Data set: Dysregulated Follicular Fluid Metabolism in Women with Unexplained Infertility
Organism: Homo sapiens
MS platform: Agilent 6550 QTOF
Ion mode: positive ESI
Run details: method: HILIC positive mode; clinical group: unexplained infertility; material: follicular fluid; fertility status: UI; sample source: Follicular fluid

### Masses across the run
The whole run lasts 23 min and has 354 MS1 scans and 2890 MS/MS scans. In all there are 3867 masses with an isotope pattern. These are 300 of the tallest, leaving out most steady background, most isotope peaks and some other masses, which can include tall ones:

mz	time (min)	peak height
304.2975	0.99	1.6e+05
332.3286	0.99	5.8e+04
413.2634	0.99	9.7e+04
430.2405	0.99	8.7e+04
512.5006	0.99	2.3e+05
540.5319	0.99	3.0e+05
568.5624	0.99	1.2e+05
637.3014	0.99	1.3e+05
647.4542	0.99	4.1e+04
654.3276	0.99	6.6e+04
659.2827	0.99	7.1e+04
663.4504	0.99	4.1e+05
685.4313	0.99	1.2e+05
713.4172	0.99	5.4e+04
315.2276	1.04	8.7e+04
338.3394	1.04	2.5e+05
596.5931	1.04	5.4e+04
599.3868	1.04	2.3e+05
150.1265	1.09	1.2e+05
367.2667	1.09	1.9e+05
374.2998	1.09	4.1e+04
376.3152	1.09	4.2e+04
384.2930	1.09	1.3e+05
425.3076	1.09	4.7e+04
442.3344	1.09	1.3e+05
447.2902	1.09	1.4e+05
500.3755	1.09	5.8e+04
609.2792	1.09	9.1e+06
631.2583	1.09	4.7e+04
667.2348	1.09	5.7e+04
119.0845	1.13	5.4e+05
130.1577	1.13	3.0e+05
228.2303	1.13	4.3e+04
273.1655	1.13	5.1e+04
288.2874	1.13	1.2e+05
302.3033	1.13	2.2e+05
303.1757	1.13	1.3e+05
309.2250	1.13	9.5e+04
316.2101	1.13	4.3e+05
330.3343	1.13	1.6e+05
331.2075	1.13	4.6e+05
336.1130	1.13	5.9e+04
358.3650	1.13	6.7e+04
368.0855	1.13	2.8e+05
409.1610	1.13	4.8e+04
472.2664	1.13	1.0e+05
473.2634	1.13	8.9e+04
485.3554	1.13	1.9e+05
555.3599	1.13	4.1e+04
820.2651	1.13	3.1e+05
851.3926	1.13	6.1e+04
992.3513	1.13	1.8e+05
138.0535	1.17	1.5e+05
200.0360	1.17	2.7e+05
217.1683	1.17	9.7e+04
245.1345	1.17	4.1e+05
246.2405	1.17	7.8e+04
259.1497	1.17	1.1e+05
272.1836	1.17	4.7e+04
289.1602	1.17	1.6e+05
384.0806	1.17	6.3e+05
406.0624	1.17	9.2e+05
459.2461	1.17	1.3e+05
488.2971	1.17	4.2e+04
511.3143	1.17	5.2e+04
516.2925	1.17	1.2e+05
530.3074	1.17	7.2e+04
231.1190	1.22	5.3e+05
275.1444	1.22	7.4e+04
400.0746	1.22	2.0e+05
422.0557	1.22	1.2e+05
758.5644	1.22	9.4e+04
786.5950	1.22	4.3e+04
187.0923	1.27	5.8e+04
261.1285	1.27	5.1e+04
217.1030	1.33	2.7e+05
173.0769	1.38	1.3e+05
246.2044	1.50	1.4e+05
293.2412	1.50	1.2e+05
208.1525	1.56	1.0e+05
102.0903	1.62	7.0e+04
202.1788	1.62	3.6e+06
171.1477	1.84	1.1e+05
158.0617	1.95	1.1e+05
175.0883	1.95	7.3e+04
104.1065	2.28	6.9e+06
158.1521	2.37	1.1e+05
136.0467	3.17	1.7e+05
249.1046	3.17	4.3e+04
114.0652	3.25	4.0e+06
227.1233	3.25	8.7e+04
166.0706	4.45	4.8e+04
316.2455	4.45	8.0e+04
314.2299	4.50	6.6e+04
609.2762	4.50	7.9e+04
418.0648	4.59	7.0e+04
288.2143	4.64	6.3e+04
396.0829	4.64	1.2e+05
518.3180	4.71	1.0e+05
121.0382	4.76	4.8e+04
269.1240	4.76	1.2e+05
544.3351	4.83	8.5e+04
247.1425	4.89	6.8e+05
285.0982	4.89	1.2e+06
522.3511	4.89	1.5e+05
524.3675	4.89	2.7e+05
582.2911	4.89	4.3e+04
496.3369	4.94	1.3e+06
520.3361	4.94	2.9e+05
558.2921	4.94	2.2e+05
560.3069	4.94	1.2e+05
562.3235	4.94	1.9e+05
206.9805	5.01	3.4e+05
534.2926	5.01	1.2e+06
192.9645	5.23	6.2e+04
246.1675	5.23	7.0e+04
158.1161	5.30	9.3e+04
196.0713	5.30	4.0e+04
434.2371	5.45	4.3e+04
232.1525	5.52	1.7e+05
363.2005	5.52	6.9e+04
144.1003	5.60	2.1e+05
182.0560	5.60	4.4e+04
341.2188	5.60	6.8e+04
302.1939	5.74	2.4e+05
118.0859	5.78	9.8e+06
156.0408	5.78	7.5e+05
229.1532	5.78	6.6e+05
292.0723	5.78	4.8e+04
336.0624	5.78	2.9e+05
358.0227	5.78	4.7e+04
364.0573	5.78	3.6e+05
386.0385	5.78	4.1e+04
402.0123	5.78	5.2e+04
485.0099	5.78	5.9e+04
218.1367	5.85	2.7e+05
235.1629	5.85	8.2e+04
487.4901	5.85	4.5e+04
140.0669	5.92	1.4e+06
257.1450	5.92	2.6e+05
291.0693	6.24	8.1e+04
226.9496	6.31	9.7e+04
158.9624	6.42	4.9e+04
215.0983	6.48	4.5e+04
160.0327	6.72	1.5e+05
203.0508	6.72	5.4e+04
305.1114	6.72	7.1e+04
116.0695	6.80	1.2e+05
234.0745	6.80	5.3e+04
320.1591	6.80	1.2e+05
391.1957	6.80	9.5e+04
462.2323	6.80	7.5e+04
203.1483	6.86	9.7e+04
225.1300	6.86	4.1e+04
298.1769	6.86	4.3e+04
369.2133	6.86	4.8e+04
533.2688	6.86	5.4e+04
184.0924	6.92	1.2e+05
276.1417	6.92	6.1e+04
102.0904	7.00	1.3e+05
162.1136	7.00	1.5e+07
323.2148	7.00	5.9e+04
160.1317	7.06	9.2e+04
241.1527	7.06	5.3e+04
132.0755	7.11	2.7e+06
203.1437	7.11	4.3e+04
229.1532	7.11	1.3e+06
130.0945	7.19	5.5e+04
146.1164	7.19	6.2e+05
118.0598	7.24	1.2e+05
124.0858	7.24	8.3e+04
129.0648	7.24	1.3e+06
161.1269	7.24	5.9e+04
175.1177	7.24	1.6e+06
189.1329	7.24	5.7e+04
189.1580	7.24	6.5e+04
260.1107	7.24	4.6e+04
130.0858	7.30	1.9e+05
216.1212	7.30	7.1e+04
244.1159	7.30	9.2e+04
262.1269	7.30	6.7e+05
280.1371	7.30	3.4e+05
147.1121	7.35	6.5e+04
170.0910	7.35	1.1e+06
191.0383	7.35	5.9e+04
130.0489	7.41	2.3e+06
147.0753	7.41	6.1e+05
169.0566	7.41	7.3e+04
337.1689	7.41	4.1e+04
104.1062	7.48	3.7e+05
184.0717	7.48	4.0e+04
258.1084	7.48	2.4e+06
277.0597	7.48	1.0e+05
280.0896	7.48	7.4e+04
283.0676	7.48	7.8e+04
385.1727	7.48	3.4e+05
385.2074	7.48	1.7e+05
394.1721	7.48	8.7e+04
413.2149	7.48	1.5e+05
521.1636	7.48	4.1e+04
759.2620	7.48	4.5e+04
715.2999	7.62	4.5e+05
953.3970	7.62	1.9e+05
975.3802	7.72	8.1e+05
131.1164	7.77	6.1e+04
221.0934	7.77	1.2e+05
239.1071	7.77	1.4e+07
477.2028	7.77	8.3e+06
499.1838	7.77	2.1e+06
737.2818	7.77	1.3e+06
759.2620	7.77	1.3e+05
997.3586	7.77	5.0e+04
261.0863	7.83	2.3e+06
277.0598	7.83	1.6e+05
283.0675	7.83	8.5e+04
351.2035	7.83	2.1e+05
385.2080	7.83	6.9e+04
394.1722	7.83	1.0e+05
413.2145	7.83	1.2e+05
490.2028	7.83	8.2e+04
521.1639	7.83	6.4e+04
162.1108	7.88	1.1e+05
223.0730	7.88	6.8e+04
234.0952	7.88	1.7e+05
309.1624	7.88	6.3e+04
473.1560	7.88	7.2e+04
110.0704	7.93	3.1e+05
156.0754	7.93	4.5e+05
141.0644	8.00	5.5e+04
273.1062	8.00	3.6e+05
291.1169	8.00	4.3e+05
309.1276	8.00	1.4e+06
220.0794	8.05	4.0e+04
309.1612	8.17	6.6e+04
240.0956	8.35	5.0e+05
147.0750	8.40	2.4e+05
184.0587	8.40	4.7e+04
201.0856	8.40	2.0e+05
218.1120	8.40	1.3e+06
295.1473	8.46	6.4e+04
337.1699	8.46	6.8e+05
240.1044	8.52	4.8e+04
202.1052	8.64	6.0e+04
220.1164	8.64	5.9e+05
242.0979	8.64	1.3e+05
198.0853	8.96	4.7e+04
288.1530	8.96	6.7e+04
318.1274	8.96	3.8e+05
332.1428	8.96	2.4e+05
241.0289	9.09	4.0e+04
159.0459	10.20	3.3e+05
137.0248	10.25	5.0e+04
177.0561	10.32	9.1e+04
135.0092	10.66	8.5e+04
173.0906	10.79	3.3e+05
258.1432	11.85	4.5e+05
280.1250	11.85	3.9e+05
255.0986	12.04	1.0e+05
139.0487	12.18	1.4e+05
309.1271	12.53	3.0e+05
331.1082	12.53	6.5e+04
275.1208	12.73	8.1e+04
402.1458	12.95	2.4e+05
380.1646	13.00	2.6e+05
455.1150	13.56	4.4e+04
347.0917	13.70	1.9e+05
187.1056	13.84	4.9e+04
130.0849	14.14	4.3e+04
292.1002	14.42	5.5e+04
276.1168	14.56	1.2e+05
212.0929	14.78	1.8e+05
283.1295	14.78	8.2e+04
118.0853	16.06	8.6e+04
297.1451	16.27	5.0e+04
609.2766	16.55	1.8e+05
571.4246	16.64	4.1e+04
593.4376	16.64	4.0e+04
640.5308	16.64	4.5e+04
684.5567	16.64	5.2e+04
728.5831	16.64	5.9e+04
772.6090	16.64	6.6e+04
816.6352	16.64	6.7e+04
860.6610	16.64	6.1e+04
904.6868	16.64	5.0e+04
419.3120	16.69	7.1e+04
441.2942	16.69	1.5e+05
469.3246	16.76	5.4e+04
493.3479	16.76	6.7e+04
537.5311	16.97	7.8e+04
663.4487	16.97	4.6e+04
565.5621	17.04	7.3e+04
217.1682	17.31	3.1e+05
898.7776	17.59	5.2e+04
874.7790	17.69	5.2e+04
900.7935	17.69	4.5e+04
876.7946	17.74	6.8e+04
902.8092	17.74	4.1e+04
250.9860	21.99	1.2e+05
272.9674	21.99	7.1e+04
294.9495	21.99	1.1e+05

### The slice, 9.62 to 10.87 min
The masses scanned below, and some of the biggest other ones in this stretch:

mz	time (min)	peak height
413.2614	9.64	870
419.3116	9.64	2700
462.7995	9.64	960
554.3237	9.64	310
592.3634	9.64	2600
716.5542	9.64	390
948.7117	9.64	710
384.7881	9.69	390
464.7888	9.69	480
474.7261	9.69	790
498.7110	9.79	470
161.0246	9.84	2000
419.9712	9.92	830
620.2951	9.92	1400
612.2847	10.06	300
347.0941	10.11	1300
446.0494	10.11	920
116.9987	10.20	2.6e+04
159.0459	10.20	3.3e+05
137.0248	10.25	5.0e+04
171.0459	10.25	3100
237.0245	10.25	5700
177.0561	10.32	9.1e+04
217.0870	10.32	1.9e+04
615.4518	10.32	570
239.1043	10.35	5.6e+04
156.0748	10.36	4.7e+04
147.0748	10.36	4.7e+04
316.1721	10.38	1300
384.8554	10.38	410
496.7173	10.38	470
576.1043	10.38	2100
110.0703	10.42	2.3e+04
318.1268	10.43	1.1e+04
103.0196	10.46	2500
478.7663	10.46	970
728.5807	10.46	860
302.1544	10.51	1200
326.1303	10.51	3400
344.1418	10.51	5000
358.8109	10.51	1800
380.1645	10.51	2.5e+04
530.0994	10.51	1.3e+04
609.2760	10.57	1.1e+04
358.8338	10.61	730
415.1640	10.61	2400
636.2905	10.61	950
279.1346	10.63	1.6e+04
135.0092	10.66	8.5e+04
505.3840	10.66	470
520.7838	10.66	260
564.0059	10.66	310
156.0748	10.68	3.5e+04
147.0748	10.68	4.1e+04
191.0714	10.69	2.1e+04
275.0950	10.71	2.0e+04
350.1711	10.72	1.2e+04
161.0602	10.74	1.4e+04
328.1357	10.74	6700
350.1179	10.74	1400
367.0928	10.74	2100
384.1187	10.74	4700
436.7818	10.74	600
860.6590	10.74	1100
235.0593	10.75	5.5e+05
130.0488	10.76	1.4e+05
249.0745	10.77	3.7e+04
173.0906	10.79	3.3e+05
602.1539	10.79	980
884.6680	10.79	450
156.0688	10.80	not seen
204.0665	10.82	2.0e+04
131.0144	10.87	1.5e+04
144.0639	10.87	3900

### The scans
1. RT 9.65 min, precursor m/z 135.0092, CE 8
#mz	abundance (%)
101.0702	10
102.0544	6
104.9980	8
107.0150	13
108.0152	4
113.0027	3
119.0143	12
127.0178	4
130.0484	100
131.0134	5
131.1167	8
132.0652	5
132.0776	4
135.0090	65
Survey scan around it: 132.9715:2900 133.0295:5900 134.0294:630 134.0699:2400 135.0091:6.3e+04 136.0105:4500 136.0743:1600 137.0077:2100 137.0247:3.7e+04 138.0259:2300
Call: Neutral losses: CO to 107.0150. No formula scored well. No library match.

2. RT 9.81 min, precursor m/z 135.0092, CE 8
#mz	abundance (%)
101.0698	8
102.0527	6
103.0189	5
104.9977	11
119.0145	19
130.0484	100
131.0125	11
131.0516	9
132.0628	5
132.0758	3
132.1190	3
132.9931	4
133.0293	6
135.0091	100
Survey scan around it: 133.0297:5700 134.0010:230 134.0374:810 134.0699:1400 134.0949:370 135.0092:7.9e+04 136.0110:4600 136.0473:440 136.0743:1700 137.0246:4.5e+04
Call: Neutral losses: CH2O to 104.9977. No formula scored well. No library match.

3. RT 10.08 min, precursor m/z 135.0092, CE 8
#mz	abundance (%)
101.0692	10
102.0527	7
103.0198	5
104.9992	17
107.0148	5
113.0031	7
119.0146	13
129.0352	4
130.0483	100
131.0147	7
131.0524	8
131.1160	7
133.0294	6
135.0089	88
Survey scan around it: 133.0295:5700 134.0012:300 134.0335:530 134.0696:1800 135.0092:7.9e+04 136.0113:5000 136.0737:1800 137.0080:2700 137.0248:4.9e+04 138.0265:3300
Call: Neutral losses: CH2O to 104.9992. No formula scored well. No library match.

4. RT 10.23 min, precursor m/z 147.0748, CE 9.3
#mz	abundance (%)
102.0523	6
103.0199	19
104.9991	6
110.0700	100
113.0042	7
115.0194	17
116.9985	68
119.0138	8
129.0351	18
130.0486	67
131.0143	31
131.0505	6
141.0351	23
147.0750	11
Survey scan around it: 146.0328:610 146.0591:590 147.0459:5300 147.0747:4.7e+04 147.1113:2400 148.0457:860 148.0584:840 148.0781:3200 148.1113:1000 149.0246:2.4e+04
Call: Best ion formula, uncertain: C5H11N2O3+. This spectrum alone may not be enough to confirm it.

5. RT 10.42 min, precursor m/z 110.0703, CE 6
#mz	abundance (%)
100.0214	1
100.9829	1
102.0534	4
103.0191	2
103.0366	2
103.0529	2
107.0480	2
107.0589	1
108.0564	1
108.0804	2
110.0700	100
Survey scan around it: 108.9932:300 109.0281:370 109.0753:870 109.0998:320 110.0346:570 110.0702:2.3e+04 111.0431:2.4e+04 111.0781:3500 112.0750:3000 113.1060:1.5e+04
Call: Best ion formula, uncertain: C5H8N3+. A better scan would help confirm this.

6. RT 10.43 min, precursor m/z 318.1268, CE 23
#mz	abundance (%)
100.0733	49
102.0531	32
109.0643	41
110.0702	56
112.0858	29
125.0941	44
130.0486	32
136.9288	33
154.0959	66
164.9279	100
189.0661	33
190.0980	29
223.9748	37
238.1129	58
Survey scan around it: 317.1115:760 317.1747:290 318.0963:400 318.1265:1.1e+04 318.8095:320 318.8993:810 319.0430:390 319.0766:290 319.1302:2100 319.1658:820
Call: Best ion formula, uncertain: C12H20N3O7+. This spectrum alone may not be enough to confirm it.

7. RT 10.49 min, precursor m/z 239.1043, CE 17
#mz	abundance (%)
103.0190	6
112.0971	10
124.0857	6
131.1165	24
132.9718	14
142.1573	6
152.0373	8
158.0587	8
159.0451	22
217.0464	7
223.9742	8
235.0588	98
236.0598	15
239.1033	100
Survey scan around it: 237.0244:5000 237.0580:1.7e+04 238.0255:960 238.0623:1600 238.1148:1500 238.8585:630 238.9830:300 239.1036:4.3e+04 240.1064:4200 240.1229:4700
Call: Best ion formula, uncertain: C8H19N2O4S+. This spectrum alone may not be enough to confirm it. Some main peaks are unassigned, so the spectrum may be mixed.

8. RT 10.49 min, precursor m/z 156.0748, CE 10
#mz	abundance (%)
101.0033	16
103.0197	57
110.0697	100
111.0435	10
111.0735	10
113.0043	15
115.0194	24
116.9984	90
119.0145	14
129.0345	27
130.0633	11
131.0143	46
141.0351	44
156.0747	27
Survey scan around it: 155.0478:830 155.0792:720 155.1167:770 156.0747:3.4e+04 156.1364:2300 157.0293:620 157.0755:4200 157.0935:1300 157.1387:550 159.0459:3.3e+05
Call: Likely histidine, NC(Cc1c[nH]cn1)C(=O)O (C6H9N3O2, [M+H]+). Some main peaks are unassigned, so the spectrum may be mixed.

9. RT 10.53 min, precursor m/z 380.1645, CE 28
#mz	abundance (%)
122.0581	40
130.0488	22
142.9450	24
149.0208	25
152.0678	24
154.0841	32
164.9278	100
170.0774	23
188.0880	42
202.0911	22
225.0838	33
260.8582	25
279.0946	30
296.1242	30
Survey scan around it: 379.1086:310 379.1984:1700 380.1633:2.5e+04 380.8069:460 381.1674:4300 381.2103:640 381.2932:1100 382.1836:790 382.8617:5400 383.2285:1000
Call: Fragments with one fitting formula: 130.0488 C5H8NO3+. No formula scored well. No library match.

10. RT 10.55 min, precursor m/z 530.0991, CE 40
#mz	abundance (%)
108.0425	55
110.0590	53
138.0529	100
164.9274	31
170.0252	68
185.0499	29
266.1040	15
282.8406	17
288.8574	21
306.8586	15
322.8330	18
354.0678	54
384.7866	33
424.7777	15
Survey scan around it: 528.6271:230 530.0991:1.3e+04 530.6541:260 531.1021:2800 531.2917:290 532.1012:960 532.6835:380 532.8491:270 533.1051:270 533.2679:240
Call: Neutral losses: C6H8O6 to 354.0678. No formula scored well. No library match.

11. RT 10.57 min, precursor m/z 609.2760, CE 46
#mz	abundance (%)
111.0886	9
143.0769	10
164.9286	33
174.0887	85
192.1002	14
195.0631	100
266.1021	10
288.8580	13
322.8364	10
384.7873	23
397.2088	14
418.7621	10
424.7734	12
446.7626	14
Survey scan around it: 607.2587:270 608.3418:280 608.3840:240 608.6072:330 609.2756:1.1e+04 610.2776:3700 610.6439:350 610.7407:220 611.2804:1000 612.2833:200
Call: Tentatively Reserpine, COC(=O)C1C2CC3c4[nH]c5cc(OC)ccc5c4CCN3CC2CC(OC(=O)c2cc(OC)c(OC)c(OC)c2)C1OC (C33H40N2O9, [M+H]+).

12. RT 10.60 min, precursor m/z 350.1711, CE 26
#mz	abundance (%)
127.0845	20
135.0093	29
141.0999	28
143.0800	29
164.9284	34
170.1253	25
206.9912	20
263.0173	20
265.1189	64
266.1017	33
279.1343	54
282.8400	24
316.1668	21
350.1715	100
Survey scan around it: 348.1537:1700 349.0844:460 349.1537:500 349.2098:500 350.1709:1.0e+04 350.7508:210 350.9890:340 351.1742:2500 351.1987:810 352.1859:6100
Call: Fragments with one fitting formula: 143.0800 C6H11N2O2+. No formula scored well. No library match.

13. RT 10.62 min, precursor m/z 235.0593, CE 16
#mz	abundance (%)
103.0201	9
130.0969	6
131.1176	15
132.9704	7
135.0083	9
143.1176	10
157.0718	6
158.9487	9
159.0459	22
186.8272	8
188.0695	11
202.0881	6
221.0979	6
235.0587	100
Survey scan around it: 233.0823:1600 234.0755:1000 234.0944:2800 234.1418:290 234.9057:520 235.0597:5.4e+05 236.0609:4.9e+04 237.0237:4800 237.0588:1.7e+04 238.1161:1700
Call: No formula scored well. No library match.

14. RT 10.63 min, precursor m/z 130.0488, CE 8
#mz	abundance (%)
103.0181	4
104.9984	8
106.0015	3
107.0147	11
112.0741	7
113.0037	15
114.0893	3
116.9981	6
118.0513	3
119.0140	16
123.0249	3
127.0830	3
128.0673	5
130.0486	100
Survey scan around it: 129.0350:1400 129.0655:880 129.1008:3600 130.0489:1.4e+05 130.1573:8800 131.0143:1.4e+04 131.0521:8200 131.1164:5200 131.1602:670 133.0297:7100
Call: Best ion formula, uncertain: C5H8NO3+. A better scan would help confirm this.

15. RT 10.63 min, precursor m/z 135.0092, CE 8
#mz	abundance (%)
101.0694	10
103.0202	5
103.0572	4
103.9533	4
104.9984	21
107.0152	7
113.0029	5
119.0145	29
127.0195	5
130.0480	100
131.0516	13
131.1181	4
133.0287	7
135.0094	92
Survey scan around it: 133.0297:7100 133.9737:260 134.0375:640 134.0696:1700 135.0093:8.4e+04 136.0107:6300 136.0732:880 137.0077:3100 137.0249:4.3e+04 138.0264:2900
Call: Neutral losses: CH2O to 104.9984. No formula scored well. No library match.

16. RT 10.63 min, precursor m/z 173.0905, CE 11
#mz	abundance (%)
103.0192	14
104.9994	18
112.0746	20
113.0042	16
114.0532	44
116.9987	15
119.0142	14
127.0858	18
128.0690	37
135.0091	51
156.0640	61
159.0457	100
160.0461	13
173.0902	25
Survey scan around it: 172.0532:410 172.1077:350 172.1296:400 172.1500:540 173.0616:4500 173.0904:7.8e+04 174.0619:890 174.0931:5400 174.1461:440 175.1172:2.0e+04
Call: Best ion formula, uncertain: C7H13N2O3+. This spectrum alone may not be enough to confirm it. Some main peaks are unassigned, so the spectrum may be mixed.

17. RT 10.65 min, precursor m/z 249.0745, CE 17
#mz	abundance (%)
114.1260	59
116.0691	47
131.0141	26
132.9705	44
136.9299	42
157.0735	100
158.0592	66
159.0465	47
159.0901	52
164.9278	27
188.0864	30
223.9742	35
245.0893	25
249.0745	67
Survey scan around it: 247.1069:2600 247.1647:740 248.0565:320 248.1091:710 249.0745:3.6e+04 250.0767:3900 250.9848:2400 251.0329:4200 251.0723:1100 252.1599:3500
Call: Fragments with one fitting formula: 116.0691 C5H10NO2+. No formula scored well. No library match.

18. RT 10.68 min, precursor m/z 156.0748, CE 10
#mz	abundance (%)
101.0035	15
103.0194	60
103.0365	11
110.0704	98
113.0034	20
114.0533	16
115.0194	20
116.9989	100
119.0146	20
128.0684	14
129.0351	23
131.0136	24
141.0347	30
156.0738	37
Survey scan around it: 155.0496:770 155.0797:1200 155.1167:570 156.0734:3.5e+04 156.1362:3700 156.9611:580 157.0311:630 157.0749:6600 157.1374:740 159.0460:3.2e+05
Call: Likely histidine, NC(Cc1c[nH]cn1)C(=O)O (C6H9N3O2, [M+H]+). Some main peaks are unassigned, so the spectrum may be mixed.

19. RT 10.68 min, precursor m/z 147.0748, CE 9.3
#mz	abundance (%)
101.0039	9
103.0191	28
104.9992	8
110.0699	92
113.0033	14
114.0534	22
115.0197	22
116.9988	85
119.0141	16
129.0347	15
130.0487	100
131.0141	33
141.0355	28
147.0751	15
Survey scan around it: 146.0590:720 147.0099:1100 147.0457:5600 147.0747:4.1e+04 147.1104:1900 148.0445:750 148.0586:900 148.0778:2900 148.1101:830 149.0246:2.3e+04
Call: Best ion formula, uncertain: C5H11N2O3+. Another ion of the same compound would help confirm this. Some main peaks are unassigned, so the spectrum may be mixed.

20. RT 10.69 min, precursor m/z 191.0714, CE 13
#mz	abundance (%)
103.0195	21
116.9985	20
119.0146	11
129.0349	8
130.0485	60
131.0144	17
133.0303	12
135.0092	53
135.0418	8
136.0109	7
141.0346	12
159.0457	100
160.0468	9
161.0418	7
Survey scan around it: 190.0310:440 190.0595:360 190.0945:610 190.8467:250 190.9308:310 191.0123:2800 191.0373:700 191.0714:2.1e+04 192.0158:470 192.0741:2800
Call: Likely iron adduct ion: FeC7H19O2+.

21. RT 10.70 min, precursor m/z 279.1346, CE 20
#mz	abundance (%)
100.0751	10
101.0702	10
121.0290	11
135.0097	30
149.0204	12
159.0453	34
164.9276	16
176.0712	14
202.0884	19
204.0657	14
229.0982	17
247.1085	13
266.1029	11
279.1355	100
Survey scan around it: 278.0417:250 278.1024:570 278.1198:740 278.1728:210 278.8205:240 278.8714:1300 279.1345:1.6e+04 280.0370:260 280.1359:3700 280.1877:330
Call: Neutral losses: CH4O to 247.1085. Fragments with one fitting formula: 101.0702 C4H9N2O+, 100.0751 C5H10NO+. No formula scored well. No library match.

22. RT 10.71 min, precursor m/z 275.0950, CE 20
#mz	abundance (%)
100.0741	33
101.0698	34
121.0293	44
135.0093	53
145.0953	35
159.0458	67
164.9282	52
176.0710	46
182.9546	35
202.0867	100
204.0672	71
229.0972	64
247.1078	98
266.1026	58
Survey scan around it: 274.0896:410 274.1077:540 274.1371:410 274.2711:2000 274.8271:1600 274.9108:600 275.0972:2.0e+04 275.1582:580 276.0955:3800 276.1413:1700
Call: Fragments with one fitting formula: 145.0953 C6H13N2O2+. No formula scored well. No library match.

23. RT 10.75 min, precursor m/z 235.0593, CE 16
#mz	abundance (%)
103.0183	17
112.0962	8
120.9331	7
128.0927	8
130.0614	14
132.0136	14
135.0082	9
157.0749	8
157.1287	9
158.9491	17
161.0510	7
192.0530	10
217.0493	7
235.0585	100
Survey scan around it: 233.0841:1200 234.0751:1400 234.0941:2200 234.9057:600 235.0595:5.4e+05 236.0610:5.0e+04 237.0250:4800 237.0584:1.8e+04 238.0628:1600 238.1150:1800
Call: Neutral losses: H2O to 217.0493, HNCO to 192.0530, C5H8O4 to 103.0183. Fragments with one fitting formula: 157.0749 C10H9N2+. No formula scored well. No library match.

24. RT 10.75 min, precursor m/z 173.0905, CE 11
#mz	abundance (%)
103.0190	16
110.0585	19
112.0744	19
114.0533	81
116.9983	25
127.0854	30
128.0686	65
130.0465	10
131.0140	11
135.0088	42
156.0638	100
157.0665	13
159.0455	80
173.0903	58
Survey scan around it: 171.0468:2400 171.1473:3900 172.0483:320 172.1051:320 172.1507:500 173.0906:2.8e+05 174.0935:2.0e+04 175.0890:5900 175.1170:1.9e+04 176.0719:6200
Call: Best ion formula, uncertain: C7H13N2O3+. This spectrum alone may not be enough to confirm it.
Annotated peaks:
110.0585: C6H8NO+ loss of CH5NO2
112.0744: C6H10NO+ loss of CH3NO2
114.0533: C5H8NO2+ loss of C2H5NO
127.0854: C6H11N2O+ loss of CH2O2
128.0686: C6H10NO2+ loss of CH3NO
156.0638: C7H10NO3+ loss of NH3
173.0903: C7H13N2O3+ (precursor)
Chance of each structure for C7H12N2O3 [M+H]+:
0.07 4-amino-4-oxo-2-(prop-2-enylamino)butanoic acid, C=CCNC(CC(N)=O)C(=O)O
0.03 Glycyl-L-proline, NCC(=O)N1CCCC1C(=O)O
0.90 none of these

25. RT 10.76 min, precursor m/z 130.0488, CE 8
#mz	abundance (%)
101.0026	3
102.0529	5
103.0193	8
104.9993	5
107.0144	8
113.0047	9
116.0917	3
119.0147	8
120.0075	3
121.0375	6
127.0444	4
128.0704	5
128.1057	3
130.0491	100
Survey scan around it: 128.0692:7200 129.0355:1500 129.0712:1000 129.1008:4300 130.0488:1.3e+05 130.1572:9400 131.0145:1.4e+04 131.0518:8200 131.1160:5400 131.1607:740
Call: Best ion formula, uncertain: C5H8NO3+. A better scan would help confirm this.

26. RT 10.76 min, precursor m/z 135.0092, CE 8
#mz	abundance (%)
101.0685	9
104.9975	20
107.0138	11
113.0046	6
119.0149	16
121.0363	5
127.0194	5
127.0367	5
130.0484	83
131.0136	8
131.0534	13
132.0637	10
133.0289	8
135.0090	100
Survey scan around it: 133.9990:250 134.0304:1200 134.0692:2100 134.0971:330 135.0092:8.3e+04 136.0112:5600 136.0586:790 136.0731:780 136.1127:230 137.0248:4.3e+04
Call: Best ion formula, uncertain: C4H7O3S+. Possibly formed in the source.

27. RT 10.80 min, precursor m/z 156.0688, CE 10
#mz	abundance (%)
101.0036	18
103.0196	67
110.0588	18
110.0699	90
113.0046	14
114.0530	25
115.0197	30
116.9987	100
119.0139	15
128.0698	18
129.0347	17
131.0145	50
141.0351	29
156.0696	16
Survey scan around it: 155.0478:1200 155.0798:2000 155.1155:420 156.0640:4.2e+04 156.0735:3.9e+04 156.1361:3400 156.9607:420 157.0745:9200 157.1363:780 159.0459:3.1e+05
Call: No formula scored well. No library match.

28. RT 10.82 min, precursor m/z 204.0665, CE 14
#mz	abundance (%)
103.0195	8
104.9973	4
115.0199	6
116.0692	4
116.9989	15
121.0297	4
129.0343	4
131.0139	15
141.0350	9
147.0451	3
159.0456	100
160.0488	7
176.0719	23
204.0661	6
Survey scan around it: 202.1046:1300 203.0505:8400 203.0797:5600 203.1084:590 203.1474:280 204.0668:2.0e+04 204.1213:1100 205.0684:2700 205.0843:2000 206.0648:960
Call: Neutral losses: CO to 176.0719, CH3NO to 159.0456. Candidate ion formulas, none certain: C8H14NO3S+, score 0.83. Under C8H14NO3S+: assigned product ions: 176.0719 C7H14NO2S+, 159.0456 C7H11O2S+, 141.0350 C7H9OS+, 116.9989 C4H5O2S+, 116.0692 C5H10NO2+, 115.0199 C5H7OS+, 103.0195 C4H7OS+. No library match.

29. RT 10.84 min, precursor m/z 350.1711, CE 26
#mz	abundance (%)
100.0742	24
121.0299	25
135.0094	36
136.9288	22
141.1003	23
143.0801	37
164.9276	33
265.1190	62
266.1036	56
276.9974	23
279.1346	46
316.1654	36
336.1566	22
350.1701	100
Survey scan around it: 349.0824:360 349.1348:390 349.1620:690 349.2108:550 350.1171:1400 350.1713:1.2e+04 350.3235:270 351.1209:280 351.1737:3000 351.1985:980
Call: Fragments with one fitting formula: 143.0801 C6H11N2O2+. No formula scored well. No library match.

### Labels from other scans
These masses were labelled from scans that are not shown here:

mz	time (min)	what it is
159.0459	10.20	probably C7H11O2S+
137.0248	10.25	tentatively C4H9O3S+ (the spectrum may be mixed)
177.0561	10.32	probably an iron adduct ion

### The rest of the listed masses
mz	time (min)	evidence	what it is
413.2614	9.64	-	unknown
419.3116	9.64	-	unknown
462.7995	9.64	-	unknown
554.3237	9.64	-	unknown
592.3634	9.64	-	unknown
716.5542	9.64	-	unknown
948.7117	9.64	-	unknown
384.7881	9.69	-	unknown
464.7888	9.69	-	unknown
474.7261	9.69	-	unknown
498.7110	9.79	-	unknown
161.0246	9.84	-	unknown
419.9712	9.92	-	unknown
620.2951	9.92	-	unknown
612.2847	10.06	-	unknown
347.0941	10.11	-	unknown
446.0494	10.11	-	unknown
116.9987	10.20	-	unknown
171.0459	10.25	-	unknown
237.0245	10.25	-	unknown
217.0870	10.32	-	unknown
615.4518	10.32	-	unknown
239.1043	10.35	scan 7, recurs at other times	tentatively C8H19N2O4S+ (the spectrum may be mixed) (perhaps background, or a peak's tail)
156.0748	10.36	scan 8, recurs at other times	likely histidine, C6H9N3O2 [M+H]+ (the spectrum may be mixed) (perhaps background, or a peak's tail)
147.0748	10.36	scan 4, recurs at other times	tentatively C5H11N2O3+ (perhaps background, or a peak's tail)
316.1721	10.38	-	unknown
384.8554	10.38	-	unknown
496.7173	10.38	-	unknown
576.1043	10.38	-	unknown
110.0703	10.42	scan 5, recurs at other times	tentatively C5H8N3+ (perhaps background, or a peak's tail)
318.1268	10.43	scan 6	tentatively C12H20N3O7+
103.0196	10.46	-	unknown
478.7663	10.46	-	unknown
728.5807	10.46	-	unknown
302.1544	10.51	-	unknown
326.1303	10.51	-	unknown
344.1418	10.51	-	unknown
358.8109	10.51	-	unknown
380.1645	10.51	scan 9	unknown
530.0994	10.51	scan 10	unknown
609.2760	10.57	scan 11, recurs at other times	tentatively Reserpine, C33H40N2O9 [M+H]+, often an added standard (perhaps background, or a peak's tail)
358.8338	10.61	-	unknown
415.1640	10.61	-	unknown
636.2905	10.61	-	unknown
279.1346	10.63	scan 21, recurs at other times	unknown (perhaps background, or a peak's tail)
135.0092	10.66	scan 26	tentatively C4H7O3S+
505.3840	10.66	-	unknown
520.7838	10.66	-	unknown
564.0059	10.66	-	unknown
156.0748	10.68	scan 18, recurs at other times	likely histidine, C6H9N3O2 [M+H]+ (the spectrum may be mixed) (perhaps background, or a peak's tail)
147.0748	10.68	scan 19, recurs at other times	tentatively C5H11N2O3+ (the spectrum may be mixed) (perhaps background, or a peak's tail)
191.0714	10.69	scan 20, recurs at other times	probably an iron adduct ion (perhaps background, or a peak's tail)
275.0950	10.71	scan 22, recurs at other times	unknown (perhaps background, or a peak's tail)
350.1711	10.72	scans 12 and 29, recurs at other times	unknown (perhaps background, or a peak's tail)
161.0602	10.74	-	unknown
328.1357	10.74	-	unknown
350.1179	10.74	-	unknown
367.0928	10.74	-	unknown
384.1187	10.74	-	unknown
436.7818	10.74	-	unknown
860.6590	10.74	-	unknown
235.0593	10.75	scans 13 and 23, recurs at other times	unknown (perhaps background, or a peak's tail)
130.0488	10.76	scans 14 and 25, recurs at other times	tentatively C5H8NO3+ (perhaps background, or a peak's tail)
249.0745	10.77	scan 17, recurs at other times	unknown (perhaps background, or a peak's tail)
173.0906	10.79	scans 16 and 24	tentatively C7H13N2O3+ (the spectrum may be mixed)
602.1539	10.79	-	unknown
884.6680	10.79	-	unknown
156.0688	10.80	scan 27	unknown
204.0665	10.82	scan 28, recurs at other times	unknown (perhaps background, or a peak's tail)
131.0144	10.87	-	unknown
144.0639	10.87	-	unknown